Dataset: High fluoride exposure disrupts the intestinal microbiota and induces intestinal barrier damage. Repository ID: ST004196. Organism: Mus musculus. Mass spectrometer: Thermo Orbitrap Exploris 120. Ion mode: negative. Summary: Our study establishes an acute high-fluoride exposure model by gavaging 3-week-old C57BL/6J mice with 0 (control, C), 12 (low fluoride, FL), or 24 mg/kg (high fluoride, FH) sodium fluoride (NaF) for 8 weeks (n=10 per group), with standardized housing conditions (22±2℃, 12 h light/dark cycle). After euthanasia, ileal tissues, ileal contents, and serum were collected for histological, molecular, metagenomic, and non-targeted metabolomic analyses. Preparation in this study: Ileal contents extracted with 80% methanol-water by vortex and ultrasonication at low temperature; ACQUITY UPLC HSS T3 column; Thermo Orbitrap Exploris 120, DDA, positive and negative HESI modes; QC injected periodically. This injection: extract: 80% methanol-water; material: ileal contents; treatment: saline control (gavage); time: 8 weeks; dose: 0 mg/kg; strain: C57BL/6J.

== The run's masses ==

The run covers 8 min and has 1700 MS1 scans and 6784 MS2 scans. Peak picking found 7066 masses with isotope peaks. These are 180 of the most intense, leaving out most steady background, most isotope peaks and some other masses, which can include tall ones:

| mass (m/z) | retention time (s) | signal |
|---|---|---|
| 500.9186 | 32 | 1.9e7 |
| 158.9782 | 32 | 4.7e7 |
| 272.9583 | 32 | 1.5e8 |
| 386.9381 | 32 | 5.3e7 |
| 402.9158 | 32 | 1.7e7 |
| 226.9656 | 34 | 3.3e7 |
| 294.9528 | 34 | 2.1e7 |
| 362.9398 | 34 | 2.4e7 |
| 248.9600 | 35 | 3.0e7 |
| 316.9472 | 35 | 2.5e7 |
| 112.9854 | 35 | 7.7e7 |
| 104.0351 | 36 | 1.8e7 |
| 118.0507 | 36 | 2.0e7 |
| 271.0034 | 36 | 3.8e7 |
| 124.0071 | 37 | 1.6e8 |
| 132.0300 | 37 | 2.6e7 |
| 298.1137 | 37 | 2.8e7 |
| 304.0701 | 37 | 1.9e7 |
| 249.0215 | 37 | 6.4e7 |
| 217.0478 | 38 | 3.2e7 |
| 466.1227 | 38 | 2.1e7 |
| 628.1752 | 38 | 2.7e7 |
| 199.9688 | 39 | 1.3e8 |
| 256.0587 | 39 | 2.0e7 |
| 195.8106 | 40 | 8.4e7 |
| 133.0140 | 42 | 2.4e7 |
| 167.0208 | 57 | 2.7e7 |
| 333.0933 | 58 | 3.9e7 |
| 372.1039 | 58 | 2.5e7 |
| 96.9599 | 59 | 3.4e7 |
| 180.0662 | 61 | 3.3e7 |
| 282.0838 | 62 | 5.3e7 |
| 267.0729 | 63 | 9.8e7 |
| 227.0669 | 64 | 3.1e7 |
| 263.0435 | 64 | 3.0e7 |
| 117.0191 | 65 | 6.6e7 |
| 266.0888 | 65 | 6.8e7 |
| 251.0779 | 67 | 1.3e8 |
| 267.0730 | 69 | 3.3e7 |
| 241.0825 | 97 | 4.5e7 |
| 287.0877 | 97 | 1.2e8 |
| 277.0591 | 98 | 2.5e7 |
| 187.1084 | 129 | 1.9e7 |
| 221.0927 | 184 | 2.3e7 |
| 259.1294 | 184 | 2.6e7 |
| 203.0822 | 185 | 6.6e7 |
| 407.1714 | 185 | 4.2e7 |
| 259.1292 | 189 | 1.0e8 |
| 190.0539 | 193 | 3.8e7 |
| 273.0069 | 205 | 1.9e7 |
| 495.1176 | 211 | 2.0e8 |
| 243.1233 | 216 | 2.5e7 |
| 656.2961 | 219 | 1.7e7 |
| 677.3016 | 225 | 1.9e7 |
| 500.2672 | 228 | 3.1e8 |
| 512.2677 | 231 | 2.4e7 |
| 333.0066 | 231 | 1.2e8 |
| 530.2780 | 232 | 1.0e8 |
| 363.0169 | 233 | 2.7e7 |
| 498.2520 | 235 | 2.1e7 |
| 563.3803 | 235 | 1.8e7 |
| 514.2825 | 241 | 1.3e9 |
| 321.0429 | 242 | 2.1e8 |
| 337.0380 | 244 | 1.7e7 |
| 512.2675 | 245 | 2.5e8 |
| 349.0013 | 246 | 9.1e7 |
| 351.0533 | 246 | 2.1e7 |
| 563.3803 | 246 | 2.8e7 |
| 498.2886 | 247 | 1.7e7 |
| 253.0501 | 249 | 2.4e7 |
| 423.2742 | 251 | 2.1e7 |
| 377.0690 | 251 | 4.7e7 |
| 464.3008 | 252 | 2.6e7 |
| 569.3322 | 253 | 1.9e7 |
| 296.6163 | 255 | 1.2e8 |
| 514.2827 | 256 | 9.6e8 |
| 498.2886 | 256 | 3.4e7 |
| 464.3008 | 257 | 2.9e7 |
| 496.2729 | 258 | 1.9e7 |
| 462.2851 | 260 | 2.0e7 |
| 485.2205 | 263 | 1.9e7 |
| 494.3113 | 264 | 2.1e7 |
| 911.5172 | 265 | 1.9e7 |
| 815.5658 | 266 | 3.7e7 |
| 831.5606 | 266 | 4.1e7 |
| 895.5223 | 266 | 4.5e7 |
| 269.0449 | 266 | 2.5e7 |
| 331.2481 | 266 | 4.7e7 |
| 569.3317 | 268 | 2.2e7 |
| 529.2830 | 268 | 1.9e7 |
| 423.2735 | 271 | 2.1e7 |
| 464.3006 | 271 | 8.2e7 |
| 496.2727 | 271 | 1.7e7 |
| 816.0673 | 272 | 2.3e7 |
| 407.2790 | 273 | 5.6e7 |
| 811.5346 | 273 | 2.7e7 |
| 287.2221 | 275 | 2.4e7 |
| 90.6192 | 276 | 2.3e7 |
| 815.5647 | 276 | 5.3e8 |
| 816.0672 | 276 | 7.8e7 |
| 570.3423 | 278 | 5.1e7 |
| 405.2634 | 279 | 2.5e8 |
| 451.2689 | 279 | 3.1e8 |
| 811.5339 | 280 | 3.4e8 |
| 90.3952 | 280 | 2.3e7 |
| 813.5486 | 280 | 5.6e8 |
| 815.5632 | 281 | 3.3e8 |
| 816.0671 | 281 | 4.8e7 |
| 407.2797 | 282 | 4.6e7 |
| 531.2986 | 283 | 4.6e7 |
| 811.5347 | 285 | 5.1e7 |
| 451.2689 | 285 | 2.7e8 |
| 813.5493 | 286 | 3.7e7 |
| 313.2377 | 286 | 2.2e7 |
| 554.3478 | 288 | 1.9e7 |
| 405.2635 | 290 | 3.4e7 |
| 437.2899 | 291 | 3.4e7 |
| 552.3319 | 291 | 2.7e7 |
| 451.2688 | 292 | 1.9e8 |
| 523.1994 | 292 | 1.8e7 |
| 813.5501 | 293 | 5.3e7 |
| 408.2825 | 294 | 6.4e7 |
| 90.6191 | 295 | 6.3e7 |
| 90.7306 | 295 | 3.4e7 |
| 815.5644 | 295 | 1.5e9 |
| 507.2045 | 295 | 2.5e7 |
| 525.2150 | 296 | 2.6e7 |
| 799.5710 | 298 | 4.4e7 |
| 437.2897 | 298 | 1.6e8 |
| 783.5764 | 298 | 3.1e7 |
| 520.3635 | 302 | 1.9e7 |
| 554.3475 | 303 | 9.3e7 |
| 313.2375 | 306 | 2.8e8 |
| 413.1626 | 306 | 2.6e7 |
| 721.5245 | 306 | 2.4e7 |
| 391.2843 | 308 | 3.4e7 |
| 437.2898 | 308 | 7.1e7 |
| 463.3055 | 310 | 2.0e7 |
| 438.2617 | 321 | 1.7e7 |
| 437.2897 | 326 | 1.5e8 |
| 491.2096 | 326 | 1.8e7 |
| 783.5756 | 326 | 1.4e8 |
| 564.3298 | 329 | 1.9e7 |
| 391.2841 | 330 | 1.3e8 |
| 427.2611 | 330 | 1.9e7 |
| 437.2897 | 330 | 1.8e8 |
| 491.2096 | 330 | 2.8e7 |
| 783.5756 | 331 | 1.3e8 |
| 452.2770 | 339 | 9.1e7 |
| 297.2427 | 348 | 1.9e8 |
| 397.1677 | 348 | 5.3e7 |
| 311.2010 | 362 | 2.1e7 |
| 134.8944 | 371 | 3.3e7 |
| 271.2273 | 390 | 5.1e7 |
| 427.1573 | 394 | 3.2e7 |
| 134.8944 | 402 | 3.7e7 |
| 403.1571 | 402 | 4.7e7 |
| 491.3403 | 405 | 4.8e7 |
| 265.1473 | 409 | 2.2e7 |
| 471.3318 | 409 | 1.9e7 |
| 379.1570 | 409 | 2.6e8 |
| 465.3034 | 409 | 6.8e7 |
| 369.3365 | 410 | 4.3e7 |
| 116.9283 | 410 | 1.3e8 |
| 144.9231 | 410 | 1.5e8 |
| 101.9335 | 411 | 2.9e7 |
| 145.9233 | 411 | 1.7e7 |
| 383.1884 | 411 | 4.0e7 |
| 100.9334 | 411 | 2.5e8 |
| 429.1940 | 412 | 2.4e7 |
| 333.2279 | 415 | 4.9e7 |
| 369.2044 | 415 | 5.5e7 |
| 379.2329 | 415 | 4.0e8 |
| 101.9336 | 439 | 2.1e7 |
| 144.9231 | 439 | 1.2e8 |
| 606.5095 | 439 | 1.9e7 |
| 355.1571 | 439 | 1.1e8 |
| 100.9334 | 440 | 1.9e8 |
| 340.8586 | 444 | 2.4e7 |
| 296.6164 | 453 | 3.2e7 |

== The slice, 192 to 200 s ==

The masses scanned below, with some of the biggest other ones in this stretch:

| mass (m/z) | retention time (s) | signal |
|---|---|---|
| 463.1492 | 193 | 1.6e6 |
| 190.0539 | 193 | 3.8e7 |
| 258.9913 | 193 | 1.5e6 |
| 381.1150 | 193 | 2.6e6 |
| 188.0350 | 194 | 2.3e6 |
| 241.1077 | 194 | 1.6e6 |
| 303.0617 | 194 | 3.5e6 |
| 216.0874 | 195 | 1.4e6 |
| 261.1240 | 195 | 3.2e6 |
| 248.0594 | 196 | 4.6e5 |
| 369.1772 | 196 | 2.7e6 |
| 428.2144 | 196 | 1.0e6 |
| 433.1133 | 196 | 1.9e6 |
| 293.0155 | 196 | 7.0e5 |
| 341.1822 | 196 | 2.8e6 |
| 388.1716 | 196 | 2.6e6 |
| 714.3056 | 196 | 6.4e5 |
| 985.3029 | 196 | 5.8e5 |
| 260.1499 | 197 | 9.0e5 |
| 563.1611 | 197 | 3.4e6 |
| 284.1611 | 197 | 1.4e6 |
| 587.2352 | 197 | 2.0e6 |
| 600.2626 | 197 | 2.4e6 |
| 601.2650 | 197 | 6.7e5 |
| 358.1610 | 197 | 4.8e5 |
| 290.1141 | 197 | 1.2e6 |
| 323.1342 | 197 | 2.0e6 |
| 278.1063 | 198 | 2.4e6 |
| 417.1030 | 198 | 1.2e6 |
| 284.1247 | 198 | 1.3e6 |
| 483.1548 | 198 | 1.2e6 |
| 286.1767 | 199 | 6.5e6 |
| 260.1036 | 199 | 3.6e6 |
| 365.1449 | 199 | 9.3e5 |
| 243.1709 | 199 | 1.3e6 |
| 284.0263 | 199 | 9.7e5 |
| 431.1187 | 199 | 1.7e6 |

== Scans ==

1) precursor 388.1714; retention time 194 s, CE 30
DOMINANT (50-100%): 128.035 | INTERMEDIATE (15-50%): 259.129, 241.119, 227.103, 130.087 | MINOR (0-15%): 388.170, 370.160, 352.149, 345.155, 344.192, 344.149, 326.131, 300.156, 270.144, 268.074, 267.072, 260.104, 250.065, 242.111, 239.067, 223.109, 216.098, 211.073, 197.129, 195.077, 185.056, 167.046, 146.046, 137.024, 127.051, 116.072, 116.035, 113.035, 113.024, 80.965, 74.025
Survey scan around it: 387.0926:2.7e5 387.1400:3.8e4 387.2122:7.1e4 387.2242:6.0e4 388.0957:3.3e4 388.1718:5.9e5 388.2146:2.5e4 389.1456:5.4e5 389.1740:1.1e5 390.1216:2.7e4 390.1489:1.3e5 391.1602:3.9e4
Assigned product ions: 259.129 C11H19N2O5-, 241.119 C11H17N2O4-, 227.103 C10H15N2O4-, 167.046 C7H7N2O3-, 130.087 C6H12NO2-, 128.035 C5H6NO3-. Composition C16H26N3O8-; not identified further.

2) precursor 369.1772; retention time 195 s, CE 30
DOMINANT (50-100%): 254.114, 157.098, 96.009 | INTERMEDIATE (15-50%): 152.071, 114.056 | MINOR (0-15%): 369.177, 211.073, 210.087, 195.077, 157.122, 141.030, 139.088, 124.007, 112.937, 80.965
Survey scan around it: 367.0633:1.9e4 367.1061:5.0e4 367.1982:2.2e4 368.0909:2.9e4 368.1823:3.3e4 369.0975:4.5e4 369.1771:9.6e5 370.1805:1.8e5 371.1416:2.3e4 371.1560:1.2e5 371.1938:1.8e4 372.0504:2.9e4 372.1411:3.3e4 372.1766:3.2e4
Fragment formulas: 254.114 C11H16N3O4-, 157.098 C7H13N2O2-, 114.056 C5H8NO2-, 96.009 C4H2NO2-. Composition C16H25N4O6-; not identified further.

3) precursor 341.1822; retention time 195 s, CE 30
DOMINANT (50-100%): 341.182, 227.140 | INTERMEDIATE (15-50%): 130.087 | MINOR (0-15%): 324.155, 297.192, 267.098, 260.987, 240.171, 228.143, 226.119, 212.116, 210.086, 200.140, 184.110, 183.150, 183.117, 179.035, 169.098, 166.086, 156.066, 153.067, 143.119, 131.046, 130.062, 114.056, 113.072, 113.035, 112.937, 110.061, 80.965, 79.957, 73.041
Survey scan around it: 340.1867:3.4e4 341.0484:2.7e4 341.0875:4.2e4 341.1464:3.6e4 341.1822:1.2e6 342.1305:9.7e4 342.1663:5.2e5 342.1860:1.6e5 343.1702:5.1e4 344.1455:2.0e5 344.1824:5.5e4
Assigned ions: 297.192 C14H25N4O3-, 240.171 C12H22N3O2-, 227.140 C11H19N2O3-, 183.150 C10H19N2O-, 130.087 C6H12NO2-, 113.035 C4H5N2O2-. C15H25N4O5-; most likely C15H26N4O5 as [M-H]-. No structure assigned.

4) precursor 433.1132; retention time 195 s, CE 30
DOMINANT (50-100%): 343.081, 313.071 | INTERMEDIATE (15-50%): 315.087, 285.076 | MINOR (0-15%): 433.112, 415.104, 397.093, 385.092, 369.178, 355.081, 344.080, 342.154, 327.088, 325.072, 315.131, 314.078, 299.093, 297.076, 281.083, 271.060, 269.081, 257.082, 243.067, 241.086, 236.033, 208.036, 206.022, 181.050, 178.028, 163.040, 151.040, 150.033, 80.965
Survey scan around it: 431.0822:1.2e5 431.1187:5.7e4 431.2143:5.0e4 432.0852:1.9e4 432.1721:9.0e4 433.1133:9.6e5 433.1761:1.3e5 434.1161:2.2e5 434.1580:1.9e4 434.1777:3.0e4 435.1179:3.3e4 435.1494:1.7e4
Fragment formulas: 355.081 C19H15O7-, 343.081 C18H15O7-, 315.087 C17H15O6-, 313.071 C17H13O6-, 285.076 C16H13O5-. C21H21O10-; most likely C21H22O10 as [M-H]-. No structure assigned.

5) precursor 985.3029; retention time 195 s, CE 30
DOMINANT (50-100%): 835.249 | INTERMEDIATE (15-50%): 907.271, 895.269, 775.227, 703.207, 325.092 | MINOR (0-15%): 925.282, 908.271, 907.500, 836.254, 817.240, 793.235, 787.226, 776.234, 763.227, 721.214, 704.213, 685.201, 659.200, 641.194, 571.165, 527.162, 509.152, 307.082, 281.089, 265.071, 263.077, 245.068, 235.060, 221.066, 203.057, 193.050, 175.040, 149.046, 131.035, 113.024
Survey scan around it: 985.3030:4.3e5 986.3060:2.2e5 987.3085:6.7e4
Assigned product ions: 907.271 C38H51O25-, 895.269 C37H51O25-, 835.249 C35H47O23-, 775.227 C33H43O21-. Ion formula probably C40H57O28-.

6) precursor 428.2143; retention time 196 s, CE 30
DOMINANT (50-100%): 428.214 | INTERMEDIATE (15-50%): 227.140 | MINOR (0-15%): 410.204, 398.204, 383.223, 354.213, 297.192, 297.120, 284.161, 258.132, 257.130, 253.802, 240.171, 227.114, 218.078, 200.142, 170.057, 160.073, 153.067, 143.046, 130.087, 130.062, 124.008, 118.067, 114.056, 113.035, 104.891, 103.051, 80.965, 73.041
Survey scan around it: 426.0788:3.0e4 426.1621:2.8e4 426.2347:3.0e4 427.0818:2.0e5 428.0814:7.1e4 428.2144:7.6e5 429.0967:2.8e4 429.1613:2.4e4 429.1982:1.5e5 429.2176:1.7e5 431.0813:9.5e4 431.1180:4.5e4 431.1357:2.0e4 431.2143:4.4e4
Peaks explained: 398.204 C17H28N5O6-, 354.213 C16H28N5O4-, 227.140 C11H19N2O3-, 130.087 C6H12NO2-. C18H30N5O7-; most likely C18H31N5O7 as [M-H]-. No structure assigned. Class: Polypeptides.

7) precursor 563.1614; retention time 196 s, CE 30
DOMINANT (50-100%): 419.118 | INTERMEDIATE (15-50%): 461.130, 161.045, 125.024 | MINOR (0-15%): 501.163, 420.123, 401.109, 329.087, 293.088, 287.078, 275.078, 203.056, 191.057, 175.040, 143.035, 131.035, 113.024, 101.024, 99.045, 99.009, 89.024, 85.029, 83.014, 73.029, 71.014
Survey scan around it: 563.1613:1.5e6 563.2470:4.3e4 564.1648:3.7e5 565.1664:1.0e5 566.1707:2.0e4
Fragments: 461.130 C19H25O13-, 419.118 C17H23O12-, 161.045 C6H9O5-, 125.024 C6H5O3-. C23H31O16-; most likely C23H32O16 as [M-H]-. No structure assigned.
Candidates for C23H32O16 [M-H]-, with the chance of each: 44% Cc1occc(=O)c1OC1OC(COC(=O)CC(C)(O)CC(=O)O)C(O)C(O)C1OC1OCC(O)(CO)C1O; 56% other

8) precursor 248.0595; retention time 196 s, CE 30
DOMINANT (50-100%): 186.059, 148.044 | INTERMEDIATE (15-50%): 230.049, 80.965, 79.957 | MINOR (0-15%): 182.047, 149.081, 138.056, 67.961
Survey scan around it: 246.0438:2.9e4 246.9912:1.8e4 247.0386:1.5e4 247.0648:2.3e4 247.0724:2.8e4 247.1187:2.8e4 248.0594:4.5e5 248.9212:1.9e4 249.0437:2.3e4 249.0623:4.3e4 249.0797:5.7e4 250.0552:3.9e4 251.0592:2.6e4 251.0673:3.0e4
Losses from the precursor: H2O to 230.049. Assigned ions: 230.049 C9H12NO4S-, 186.059 C8H12NO2S-, 148.044 C5H10NO2S-. Tentatively N-succinyl methionine, CSCCC(NC(=O)CCC(=O)O)C(=O)O (C9H15NO5S, [M-H]-).
Candidates for C9H15NO5S [M-H]-, with the chance of each: 64% N-succinyl methionine, CSCCC(NC(=O)CCC(=O)O)C(=O)O; 36% other

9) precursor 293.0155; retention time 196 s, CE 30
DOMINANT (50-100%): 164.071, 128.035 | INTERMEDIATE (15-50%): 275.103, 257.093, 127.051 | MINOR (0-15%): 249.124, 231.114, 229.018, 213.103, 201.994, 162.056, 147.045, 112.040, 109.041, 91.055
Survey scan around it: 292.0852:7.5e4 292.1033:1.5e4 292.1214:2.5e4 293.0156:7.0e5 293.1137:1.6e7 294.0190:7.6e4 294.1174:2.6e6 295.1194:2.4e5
Unknown. The spectrum may be mixed.

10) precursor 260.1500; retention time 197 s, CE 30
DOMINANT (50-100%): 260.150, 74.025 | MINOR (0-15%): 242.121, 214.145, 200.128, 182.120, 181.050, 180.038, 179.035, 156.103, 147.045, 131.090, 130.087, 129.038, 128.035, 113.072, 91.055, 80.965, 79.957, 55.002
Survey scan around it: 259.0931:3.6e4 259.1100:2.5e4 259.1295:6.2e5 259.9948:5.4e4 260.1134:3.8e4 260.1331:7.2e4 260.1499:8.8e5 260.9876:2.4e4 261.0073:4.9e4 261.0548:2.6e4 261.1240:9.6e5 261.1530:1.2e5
Assigned ions: 147.045 C9H7O2-, 128.035 C5H6NO3-, 74.025 C2H4NO2-. C12H22NO5-; most likely C12H23NO5 as [M-H]-. No structure assigned.

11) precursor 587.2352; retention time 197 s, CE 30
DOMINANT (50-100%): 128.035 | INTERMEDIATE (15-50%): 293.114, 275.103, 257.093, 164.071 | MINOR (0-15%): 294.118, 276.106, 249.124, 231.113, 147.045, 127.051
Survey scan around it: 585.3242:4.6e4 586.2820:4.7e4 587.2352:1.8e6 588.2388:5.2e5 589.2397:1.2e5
Fragment formulas: 275.103 C14H15N2O4-, 128.035 C5H6NO3-. Composition C28H35N4O10-; not identified further.

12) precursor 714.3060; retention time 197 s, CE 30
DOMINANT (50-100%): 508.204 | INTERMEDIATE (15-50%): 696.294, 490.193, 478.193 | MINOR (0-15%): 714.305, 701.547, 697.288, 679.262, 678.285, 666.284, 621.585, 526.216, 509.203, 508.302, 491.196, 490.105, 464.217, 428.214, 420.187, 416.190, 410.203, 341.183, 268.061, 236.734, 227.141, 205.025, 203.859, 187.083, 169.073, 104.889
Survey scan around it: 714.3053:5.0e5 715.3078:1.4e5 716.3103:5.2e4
Assigned ions: 696.294 C34H40F2N7O7-, 526.216 C28H30F2N3O5-, 187.083 C6H11N4O3-. Ion C34H42F2N7O8-; neutral C34H43F2N7O8, RDBE 16; structure open.

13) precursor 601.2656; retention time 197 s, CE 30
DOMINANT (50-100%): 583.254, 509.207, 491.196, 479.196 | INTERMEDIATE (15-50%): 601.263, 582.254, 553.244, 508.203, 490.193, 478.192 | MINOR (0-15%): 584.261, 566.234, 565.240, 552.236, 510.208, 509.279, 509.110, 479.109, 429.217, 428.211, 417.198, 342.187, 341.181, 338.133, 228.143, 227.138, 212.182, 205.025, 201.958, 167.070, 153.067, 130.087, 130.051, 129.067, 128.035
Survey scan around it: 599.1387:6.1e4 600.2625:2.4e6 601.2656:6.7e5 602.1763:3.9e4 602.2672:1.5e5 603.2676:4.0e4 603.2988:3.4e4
Losses from the precursor: H2O to 583.254.

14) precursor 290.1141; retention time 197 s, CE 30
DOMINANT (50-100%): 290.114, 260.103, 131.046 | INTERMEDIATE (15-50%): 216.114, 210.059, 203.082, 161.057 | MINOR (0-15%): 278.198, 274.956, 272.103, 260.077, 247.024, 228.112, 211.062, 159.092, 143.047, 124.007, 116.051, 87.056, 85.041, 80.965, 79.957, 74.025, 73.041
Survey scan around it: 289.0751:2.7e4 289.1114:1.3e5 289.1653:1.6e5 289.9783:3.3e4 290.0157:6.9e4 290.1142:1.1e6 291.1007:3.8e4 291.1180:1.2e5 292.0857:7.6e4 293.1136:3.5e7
Losses from the precursor: CH2O to 260.103, C2H2O3 to 216.114. Fragment formulas: 260.103 C13H14N3O3-, 216.114 C12H14N3O-, 203.082 C11H11N2O2-, 161.057 C5H9N2O4-, 131.046 C4H7N2O3-, 73.041 C2H5N2O-. [M-H]- of C14H17N3O4; a weak lead is NC(CO)C(=O)NC(Cc1c[nH]c2ccccc12)C(=O)O or something close to it.

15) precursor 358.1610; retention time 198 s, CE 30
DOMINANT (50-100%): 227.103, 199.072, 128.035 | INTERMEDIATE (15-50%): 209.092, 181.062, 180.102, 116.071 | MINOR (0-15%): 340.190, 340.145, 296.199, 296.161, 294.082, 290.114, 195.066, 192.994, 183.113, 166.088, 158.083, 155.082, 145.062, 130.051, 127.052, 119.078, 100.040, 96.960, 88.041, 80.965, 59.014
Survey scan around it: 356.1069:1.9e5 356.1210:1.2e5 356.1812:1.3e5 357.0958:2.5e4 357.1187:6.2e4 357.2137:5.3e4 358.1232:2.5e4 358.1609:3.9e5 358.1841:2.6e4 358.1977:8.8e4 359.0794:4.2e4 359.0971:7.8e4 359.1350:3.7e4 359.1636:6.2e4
C15H24N3O7-; most likely C15H25N3O7 as [M-H]-. No structure assigned. This scan alone may not settle the call.

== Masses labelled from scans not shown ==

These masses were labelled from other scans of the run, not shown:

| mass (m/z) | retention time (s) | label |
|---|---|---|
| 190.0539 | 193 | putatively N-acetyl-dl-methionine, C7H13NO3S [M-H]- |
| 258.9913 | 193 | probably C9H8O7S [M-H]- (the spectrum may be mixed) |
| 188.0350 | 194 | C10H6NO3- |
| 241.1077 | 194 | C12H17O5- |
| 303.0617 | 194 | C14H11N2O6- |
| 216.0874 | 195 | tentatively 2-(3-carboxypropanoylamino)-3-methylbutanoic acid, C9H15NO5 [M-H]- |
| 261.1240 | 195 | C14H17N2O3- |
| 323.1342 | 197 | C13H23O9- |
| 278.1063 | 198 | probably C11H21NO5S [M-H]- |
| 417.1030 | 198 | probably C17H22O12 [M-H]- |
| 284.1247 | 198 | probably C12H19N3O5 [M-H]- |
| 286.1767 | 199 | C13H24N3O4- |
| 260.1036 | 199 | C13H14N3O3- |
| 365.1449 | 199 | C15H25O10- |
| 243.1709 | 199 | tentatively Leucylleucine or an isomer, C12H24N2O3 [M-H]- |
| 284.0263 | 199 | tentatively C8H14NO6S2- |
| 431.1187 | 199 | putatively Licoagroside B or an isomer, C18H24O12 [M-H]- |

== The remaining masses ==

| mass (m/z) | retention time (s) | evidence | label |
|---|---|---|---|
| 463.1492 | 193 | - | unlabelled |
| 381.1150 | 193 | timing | probably [2M-H]- of the molecule that gives 190.0539 (putatively N-acetyl-dl-methionine) |
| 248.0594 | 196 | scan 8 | tentatively N-succinyl methionine, C9H15NO5S [M-H]- |
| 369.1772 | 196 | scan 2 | C16H25N4O6- |
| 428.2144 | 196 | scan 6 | probably C18H31N5O7 [M-H]- |
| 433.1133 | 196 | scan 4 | probably C21H22O10 [M-H]- |
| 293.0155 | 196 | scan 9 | unlabelled |
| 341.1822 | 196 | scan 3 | probably C15H26N4O5 [M-H]- |
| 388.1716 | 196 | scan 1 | C16H26N3O8- |
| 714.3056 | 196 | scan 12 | C34H42F2N7O8- |
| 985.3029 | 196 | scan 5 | tentatively C40H57O28- |
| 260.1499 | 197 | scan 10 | probably C12H23NO5 [M-H]- |
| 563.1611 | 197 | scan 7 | probably C23H32O16 [M-H]- |
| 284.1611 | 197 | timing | probably an in-source fragment of the molecule that gives 428.2144 (C18H31N5O7) |
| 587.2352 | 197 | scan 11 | C28H35N4O10- |
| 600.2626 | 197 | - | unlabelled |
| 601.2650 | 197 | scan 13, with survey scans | probably an isotope peak of 600.2626 |
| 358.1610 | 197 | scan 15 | probably C15H25N3O7 [M-H]- |
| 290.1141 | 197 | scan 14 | tentatively NC(CO)C(=O)NC(Cc1c[nH]c2ccccc12)C(=O)O or an isomer, C14H17N3O4 [M-H]- |
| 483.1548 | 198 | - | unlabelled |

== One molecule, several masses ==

- At 193 s, 2 masses probably come from one molecule, putatively N-acetyl-dl-methionine (C7H13NO3S): 190.0539 [M-H]- and 381.1150 [2M-H]-.
- At 196 s, 2 masses probably come from one molecule, C18H31N5O7: 428.2144 [M-H]- and 284.1611 fragment.